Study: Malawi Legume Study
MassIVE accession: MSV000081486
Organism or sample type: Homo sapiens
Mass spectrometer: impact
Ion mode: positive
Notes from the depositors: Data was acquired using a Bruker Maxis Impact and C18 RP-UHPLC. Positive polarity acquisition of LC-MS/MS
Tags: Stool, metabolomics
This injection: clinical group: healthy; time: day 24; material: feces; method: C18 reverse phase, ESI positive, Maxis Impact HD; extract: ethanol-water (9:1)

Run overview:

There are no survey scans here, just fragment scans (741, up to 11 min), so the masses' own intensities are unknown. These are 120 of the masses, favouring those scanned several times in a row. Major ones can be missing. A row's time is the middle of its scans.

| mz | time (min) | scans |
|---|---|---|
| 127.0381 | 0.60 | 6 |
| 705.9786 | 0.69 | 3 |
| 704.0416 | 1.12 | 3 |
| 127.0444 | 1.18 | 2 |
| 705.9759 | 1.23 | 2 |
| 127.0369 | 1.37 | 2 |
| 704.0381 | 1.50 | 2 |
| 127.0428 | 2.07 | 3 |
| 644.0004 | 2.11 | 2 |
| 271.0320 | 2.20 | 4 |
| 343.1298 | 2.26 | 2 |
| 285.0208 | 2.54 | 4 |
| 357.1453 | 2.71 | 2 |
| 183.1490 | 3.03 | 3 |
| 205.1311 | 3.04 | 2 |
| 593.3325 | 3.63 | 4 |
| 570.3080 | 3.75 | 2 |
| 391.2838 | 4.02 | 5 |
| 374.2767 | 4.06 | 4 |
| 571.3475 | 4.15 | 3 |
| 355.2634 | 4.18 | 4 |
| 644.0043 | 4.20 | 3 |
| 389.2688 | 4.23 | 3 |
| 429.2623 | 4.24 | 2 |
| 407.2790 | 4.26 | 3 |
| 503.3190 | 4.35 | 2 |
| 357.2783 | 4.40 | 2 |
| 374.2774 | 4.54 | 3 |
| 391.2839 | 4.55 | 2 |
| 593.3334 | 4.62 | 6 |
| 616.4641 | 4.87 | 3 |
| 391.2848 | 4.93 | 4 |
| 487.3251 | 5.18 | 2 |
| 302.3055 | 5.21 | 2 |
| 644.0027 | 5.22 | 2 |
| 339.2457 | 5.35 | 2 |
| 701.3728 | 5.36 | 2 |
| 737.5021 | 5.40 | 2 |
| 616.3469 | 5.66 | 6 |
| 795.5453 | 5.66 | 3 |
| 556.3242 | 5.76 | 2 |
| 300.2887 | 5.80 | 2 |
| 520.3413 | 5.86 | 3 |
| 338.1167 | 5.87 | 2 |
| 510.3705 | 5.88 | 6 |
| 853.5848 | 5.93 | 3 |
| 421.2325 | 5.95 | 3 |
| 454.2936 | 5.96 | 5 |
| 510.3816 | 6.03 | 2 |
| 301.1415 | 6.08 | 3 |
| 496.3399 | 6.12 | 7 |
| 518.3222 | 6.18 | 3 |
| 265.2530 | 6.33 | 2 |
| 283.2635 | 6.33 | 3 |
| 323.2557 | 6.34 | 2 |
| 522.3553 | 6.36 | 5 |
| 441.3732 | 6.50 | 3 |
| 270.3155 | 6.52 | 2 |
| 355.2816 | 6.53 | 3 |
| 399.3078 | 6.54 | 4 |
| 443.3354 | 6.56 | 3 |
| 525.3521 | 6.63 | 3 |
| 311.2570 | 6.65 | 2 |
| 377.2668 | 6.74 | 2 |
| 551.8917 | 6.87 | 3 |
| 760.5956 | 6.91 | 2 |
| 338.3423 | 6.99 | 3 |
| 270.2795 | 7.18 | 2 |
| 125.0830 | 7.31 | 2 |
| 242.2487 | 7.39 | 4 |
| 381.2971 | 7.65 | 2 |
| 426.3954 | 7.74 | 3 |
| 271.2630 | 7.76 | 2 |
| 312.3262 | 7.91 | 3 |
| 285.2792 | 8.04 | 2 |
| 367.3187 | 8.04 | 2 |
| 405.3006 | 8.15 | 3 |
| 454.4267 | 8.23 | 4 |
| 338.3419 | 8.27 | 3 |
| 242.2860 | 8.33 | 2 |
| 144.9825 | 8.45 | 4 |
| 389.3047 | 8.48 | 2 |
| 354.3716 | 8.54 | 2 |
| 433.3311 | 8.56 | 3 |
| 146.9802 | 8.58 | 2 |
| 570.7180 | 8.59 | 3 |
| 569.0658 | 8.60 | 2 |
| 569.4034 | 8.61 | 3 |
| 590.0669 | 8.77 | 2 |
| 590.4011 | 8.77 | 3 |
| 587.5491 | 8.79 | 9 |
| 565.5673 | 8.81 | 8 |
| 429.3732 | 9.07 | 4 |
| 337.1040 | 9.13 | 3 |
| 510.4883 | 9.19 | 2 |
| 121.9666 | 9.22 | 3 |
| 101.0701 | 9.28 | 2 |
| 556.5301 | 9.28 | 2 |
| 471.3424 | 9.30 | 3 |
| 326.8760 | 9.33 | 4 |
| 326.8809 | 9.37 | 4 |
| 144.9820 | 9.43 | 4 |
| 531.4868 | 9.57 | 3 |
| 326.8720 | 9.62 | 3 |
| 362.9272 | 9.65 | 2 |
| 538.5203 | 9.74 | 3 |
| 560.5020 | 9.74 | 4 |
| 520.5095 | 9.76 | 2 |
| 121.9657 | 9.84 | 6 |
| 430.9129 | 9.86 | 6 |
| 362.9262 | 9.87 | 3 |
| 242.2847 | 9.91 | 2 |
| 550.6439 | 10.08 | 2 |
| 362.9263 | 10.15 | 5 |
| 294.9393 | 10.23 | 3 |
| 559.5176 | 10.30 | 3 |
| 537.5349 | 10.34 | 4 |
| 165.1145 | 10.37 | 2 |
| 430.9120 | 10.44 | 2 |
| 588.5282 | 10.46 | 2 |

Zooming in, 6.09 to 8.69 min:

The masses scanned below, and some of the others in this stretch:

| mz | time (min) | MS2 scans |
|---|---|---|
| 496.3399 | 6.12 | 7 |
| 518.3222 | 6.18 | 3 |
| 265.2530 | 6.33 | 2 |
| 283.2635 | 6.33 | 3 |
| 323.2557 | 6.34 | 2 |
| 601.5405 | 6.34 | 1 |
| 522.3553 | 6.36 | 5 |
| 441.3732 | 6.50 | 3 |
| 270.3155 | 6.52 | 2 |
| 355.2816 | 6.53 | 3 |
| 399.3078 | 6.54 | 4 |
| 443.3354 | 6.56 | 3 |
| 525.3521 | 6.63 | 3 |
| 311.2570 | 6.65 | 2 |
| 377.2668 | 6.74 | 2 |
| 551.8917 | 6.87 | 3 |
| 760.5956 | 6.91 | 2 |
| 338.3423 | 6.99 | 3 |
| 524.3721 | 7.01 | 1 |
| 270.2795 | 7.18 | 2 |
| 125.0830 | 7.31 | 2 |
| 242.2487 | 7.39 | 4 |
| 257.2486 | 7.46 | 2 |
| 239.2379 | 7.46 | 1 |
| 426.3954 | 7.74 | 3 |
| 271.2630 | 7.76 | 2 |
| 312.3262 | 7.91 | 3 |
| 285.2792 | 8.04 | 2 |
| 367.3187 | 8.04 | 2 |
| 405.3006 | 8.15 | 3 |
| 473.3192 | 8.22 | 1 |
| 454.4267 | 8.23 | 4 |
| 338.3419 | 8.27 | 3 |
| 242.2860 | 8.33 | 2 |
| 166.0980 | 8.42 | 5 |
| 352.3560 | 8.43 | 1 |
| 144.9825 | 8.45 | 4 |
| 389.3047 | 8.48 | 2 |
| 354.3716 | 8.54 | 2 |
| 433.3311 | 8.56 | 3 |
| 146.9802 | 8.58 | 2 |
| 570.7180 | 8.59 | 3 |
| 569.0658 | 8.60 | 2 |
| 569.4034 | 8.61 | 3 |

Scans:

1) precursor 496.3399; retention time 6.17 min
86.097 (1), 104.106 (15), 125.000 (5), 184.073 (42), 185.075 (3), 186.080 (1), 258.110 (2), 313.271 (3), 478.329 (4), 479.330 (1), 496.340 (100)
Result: Level 3: LPC 16:0 | C24H50NO7P | [M+H]+.
Assigned peaks: 104.106 = C5H14NO+; 125.000 = C2H6O4P+; 184.073 = C5H15NO4P+; 258.110 = C8H21NO6P+; 478.329 = C24H49NO6P+ loss of H2O; 496.340 = C24H51NO7P+ (precursor)

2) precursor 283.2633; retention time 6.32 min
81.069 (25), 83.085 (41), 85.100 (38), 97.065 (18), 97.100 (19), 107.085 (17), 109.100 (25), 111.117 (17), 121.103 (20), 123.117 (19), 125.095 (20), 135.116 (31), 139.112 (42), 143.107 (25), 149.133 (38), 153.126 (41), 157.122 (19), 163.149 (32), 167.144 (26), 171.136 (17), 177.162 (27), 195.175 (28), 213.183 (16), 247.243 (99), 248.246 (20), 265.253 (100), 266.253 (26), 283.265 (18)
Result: The ion is C18H35O2+. Confidence 1.00.
Assigned peaks: 81.069 = C6H9+; 83.085 = C6H11+; 85.100 = C6H13+; 97.065 = C6H9O+; 97.100 = C7H13+; 107.085 = C8H11+; 109.100 = C8H13+; 111.117 = C8H15+; 123.117 = C9H15+; 125.095 = C8H13O+; 135.116 = C10H15+; 139.112 = C9H15O+; 143.107 = C8H15O2+; 149.133 = C11H17+; 153.126 = C10H17O+; 157.122 = C9H17O2+; 167.144 = C11H19O+; 195.175 = C13H23O+ loss of C5H12O; 247.243 = C18H31+ loss of 2 H2O; 265.253 = C18H33O+ loss of H2O; 283.265 = C18H35O2+ (precursor)

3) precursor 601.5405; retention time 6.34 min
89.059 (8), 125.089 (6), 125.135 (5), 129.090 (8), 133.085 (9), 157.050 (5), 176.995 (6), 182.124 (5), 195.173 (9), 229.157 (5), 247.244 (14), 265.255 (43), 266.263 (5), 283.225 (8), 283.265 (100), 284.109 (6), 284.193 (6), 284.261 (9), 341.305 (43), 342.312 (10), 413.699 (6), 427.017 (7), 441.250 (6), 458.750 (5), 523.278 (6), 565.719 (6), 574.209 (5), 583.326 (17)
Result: The ion is C36H73O6+. Confidence 0.92.
Assigned peaks: 129.090 = C7H13O2+; 157.050 = C7H9O4+; 229.157 = C16H21O+; 247.244 = C18H31+; 265.255 = C18H33O+; 283.225 = C17H31O3+; 283.265 = C18H35O2+; 341.305 = C21H41O3+

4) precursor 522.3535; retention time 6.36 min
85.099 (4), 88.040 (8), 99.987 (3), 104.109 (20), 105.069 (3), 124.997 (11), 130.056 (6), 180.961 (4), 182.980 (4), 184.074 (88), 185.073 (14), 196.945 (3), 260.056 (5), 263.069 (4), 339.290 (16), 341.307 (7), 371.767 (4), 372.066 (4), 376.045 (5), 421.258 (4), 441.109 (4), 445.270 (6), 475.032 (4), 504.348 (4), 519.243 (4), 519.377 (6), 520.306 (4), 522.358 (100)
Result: The ion is C26H53NO7P+. Confidence 0.98.
Assigned peaks: 88.040 = C3H6NO2+; 184.074 = C5H15NO4P+; 339.290 = C21H39O3+; 445.270 = C23H42O6P+; 504.348 = C26H51NO6P+ loss of H2O; 522.358 = C26H53NO7P+ (precursor)

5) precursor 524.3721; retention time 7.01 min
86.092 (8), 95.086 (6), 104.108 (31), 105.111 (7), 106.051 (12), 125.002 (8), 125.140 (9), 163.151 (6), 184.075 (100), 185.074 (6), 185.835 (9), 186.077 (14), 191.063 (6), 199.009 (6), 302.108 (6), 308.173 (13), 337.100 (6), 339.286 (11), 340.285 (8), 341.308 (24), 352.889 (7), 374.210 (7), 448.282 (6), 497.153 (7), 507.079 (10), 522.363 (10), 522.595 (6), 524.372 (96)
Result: LPC 18:0, C26H54NO7P, [M+H]+; lysophosphatidylcholine by its class-specific fragments. The spectrum gives chain length, not branching or attachment site.
Assigned peaks: 95.086 = C7H11+; 106.051 = C3H8NO3+; 184.075 = C12H10NO+; 340.285 = C20H38NO3+; 524.372 = C26H55NO7P+ (precursor)

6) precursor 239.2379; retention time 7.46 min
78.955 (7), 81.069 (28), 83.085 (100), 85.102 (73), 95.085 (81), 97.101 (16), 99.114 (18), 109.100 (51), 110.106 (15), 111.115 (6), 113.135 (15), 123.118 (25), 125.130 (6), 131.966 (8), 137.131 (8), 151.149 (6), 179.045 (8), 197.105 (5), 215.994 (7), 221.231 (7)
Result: The ion is C16H31O+. Confidence 1.00.
Assigned peaks: 81.069 = C6H9+; 83.085 = C6H11+; 85.102 = C6H13+; 95.085 = C7H11+; 97.101 = C7H13+; 123.118 = C9H15+; 151.149 = C11H19+ loss of C5H12O

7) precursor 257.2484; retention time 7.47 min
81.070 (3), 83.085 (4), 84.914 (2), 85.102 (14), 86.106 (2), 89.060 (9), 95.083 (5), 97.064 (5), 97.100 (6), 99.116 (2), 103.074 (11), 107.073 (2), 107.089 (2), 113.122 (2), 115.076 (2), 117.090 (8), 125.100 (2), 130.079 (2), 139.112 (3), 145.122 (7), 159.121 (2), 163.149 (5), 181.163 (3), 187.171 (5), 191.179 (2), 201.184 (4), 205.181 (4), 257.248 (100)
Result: Likely formula C16H32O2 ([M+H]+, ion C16H33O2+). Confidence 1.00.
Assigned peaks: 81.070 = C6H9+; 83.085 = C6H11+; 85.102 = C6H13+; 97.064 = C6H9O+; 97.100 = C7H13+; 99.116 = C7H15+; 103.074 = C5H11O2+; 115.076 = C6H11O2+; 117.090 = C6H13O2+; 139.112 = C9H15O+; 145.122 = C8H17O2+; 191.179 = C14H23+; 201.184 = C12H25O2+ loss of C4H8; 257.248 = C16H33O2+ (precursor)

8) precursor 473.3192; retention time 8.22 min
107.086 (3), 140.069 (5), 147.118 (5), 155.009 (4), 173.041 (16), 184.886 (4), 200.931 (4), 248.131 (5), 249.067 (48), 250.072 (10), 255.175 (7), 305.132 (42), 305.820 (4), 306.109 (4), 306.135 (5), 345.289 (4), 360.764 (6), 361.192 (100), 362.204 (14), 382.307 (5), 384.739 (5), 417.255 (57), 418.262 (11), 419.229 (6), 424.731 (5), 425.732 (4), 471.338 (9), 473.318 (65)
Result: Likely formula C29H45O3P ([M+H]+, ion C29H46O3P+). Confidence 0.90.
Candidates for C29H45O3P [M+H]+, with the chance of each: 0.25 CC(C)(C)c1ccc(OP(C)(=O)Oc2ccc(C(C)(C)C)cc2C(C)(C)C)c(C(C)(C)C)c1; 0.14 bis(2,4-ditert-butylphenyl) methyl phosphite, COP(Oc1ccc(C(C)(C)C)cc1C(C)(C)C)Oc1ccc(C(C)(C)C)cc1C(C)(C)C; 0.11 Cc1cc(C(C)(C)C)c(OP(O)Oc2ccc(C(C)(C)C)cc2C(C)(C)C)c(C(C)(C)C)c1; 0.50 none of these
Assigned peaks: 249.067 = C13H14O3P+; 305.132 = C17H22O3P+; 361.192 = C21H30O3P+; 417.255 = C25H38O3P+ loss of C4H8; 473.318 = C29H46O3P+ (precursor)

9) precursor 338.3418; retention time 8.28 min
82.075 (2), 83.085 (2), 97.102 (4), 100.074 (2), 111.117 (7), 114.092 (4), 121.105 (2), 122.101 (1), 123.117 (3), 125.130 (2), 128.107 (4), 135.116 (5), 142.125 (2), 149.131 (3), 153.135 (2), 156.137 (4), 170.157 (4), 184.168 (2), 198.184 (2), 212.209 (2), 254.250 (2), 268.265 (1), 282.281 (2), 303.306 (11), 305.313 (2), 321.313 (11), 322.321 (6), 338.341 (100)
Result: Likely formula C22H43NO ([M+H]+, ion C22H44NO+). Confidence 0.93. Class: Fatty Acyls.
Assigned peaks: 83.085 = C6H11+; 97.102 = C7H13+; 111.117 = C8H15+; 114.092 = C6H12NO+; 123.117 = C9H15+; 128.107 = C7H14NO+; 135.116 = C10H15+; 184.168 = C11H22NO+; 198.184 = C12H24NO+; 254.250 = C16H32NO+ loss of C6H12; 268.265 = C17H34NO+ loss of C5H10; 282.281 = C18H36NO+ loss of C4H8; 303.306 = C22H39+ loss of H2O + NH3; 321.313 = C22H41O+ loss of NH3; 338.341 = C22H44NO+ (precursor)

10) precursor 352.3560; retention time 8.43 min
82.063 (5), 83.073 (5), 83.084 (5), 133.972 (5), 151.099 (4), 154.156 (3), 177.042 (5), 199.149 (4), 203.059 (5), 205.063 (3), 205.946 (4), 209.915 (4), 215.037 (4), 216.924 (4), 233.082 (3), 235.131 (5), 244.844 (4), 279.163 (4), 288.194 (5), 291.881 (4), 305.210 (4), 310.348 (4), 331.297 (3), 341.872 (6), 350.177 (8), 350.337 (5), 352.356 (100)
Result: Ion formula probably C23H46NO+. This scan alone may not settle the call.

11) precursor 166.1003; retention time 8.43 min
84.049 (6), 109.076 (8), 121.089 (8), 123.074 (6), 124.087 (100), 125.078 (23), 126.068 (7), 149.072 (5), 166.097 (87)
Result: Likely formula C8H11N3O ([M+H]+, ion C8H12N3O+). Confidence 0.78.
Candidates for C8H11N3O [M+H]+, with the chance of each: 0.08 CC(=O)Nc1ccc(C)c(N)n1 (in silico); 0.08 N-(2,4-diaminophenyl)acetamide, CC(=O)Nc1ccc(N)cc1N; 0.04 CC(=O)Nc1nc(N)ccc1C (in silico); 0.04 CC(=O)Nc1cc(C)cc(N)n1 (in silico); 0.76 none of these
Assigned peaks: 109.076 = C6H9N2+ loss of C2H3NO; 124.087 = C6H10N3+ loss of C2H2O; 149.072 = C8H9N2O+ loss of NH3; 166.097 = C8H12N3O+ (precursor)

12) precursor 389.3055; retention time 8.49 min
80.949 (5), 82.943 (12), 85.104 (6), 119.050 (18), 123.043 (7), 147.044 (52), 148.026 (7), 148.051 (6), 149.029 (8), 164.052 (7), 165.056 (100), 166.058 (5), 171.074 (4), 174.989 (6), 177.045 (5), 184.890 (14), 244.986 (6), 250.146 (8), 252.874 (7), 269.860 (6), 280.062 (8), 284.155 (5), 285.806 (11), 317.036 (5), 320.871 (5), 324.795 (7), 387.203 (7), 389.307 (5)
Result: Ion formula probably C25H41O3+. This scan alone may not settle the call. Much of the strong signal is not assigned to this ion.

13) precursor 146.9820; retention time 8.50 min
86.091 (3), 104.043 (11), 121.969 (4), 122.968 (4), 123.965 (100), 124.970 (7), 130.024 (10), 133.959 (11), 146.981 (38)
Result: Likely inorganic or metal-containing ion. Confidence 0.80.

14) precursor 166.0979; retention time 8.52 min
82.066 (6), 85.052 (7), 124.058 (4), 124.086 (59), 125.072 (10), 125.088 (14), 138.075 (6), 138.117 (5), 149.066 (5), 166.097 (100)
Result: Likely formula C8H11N3O ([M+H]+, ion C8H12N3O+). Confidence 0.95. Class: Organonitrogen compounds.
Candidates for C8H11N3O [M+H]+, with the chance of each: 0.05 N-(4,6-dimethylpyrimidin-2-yl)acetamide, CC(=O)Nc1nc(C)cc(C)n1; 0.05 N-(2,5-dimethylpyrimidin-4-yl)acetamide, CC(=O)Nc1nc(C)ncc1C (in silico); 0.90 none of these
Assigned peaks: 82.066 = C5H8N+ loss of C3H4N2O; 124.086 = C6H10N3+ loss of C2H2O; 125.072 = C6H9N2O+ loss of C2H3N; 166.097 = C8H12N3O+ (precursor)

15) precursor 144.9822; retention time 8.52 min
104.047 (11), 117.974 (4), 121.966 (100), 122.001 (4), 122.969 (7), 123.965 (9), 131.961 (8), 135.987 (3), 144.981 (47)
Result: Likely inorganic or metal-containing ion. Confidence 0.80.

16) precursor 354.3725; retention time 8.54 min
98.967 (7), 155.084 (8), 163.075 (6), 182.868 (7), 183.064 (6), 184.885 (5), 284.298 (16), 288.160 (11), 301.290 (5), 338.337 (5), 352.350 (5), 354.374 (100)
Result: Ion formula probably C23H48NO+. This scan alone may not settle the call.

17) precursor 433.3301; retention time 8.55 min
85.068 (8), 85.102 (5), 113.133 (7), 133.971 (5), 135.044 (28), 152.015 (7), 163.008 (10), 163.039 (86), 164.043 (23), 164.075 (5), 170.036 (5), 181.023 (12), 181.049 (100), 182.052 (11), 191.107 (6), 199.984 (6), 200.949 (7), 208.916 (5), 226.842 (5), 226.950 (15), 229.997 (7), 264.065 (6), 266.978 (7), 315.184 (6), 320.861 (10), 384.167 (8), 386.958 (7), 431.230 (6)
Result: Likely formula C27H44O4 ([M+H]+, ion C27H45O4+). This scan alone may not settle the call. Confidence 0.82.
Candidates for C27H44O4 [M+H]+, with the chance of each: 0.18 octadecyl (E)-3-(3,4-dihydroxyphenyl)prop-2-enoate, CCCCCCCCCCCCCCCCCCOC(=O)C=Cc1ccc(O)c(O)c1; 0.04 6-methylheptadecyl 3-(3,4-dihydroxyphenyl)prop-2-enoate, CCCCCCCCCCCC(C)CCCCCOC(=O)C=Cc1ccc(O)c(O)c1; 0.78 none of these
Assigned peaks: 85.102 = C6H13+; 113.133 = C8H17+; 135.044 = C8H7O2+; 163.039 = C9H7O3+; 181.049 = C9H9O4+; 191.107 = C12H15O2+

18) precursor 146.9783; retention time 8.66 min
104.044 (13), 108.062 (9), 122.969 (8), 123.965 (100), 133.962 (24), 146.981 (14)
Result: Likely inorganic or metal-containing ion. This scan alone may not settle the call. Confidence 0.66.

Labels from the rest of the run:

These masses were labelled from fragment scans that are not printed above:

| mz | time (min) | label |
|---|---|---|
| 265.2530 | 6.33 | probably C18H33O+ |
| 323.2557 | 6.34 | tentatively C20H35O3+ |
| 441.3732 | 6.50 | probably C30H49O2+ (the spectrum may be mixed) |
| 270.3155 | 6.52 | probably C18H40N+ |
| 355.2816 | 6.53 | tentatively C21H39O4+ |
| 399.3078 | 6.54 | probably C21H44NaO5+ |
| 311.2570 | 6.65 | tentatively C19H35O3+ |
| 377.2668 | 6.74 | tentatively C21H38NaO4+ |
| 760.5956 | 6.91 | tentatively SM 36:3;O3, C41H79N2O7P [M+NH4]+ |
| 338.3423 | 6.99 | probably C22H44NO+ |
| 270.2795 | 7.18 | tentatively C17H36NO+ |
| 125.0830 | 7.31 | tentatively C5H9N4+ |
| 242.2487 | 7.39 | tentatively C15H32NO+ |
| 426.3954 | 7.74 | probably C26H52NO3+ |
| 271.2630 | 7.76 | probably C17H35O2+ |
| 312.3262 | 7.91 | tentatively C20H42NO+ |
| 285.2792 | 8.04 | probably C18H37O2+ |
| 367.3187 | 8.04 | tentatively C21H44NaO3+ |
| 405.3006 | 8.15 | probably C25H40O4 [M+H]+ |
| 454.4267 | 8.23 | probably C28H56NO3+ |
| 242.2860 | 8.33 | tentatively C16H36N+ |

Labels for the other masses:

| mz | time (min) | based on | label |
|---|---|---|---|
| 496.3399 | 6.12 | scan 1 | LPC 16:0, C24H50NO7P [M+H]+ |
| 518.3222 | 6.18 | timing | probably [M+Na]+ of the molecule that gives 496.3399 (LPC 16:0) |
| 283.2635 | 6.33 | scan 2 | C18H35O2+ |
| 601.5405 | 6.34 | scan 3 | C36H73O6+ |
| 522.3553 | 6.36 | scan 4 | C26H53NO7P+ |
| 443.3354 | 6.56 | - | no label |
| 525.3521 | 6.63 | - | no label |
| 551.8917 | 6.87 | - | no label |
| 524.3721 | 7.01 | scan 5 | LPC 18:0, C26H54NO7P [M+H]+ |
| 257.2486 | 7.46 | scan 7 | probably C16H32O2 [M+H]+ |
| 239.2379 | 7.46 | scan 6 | C16H31O+ |
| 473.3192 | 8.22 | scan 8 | probably C29H45O3P [M+H]+ |
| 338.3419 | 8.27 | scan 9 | probably C22H43NO [M+H]+ |
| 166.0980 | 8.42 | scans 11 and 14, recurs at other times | probably C8H11N3O [M+H]+ (perhaps background, or a peak's tail) |
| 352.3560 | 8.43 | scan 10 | tentatively C23H46NO+ |
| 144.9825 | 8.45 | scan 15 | probably an inorganic or metal-containing ion |
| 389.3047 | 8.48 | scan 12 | tentatively C25H41O3+ (the spectrum may be mixed) |
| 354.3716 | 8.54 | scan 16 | tentatively C23H48NO+ |
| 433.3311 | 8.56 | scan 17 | probably C27H44O4 [M+H]+ |
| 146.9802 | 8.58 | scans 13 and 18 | probably an inorganic or metal-containing ion |
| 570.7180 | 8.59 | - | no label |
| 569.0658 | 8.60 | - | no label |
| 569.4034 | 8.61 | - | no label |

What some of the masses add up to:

- At 6.12 min, 2 masses probably come from one molecule, LPC 16:0 (C24H50NO7P): 496.3399 [M+H]+ and 518.3222 [M+Na]+.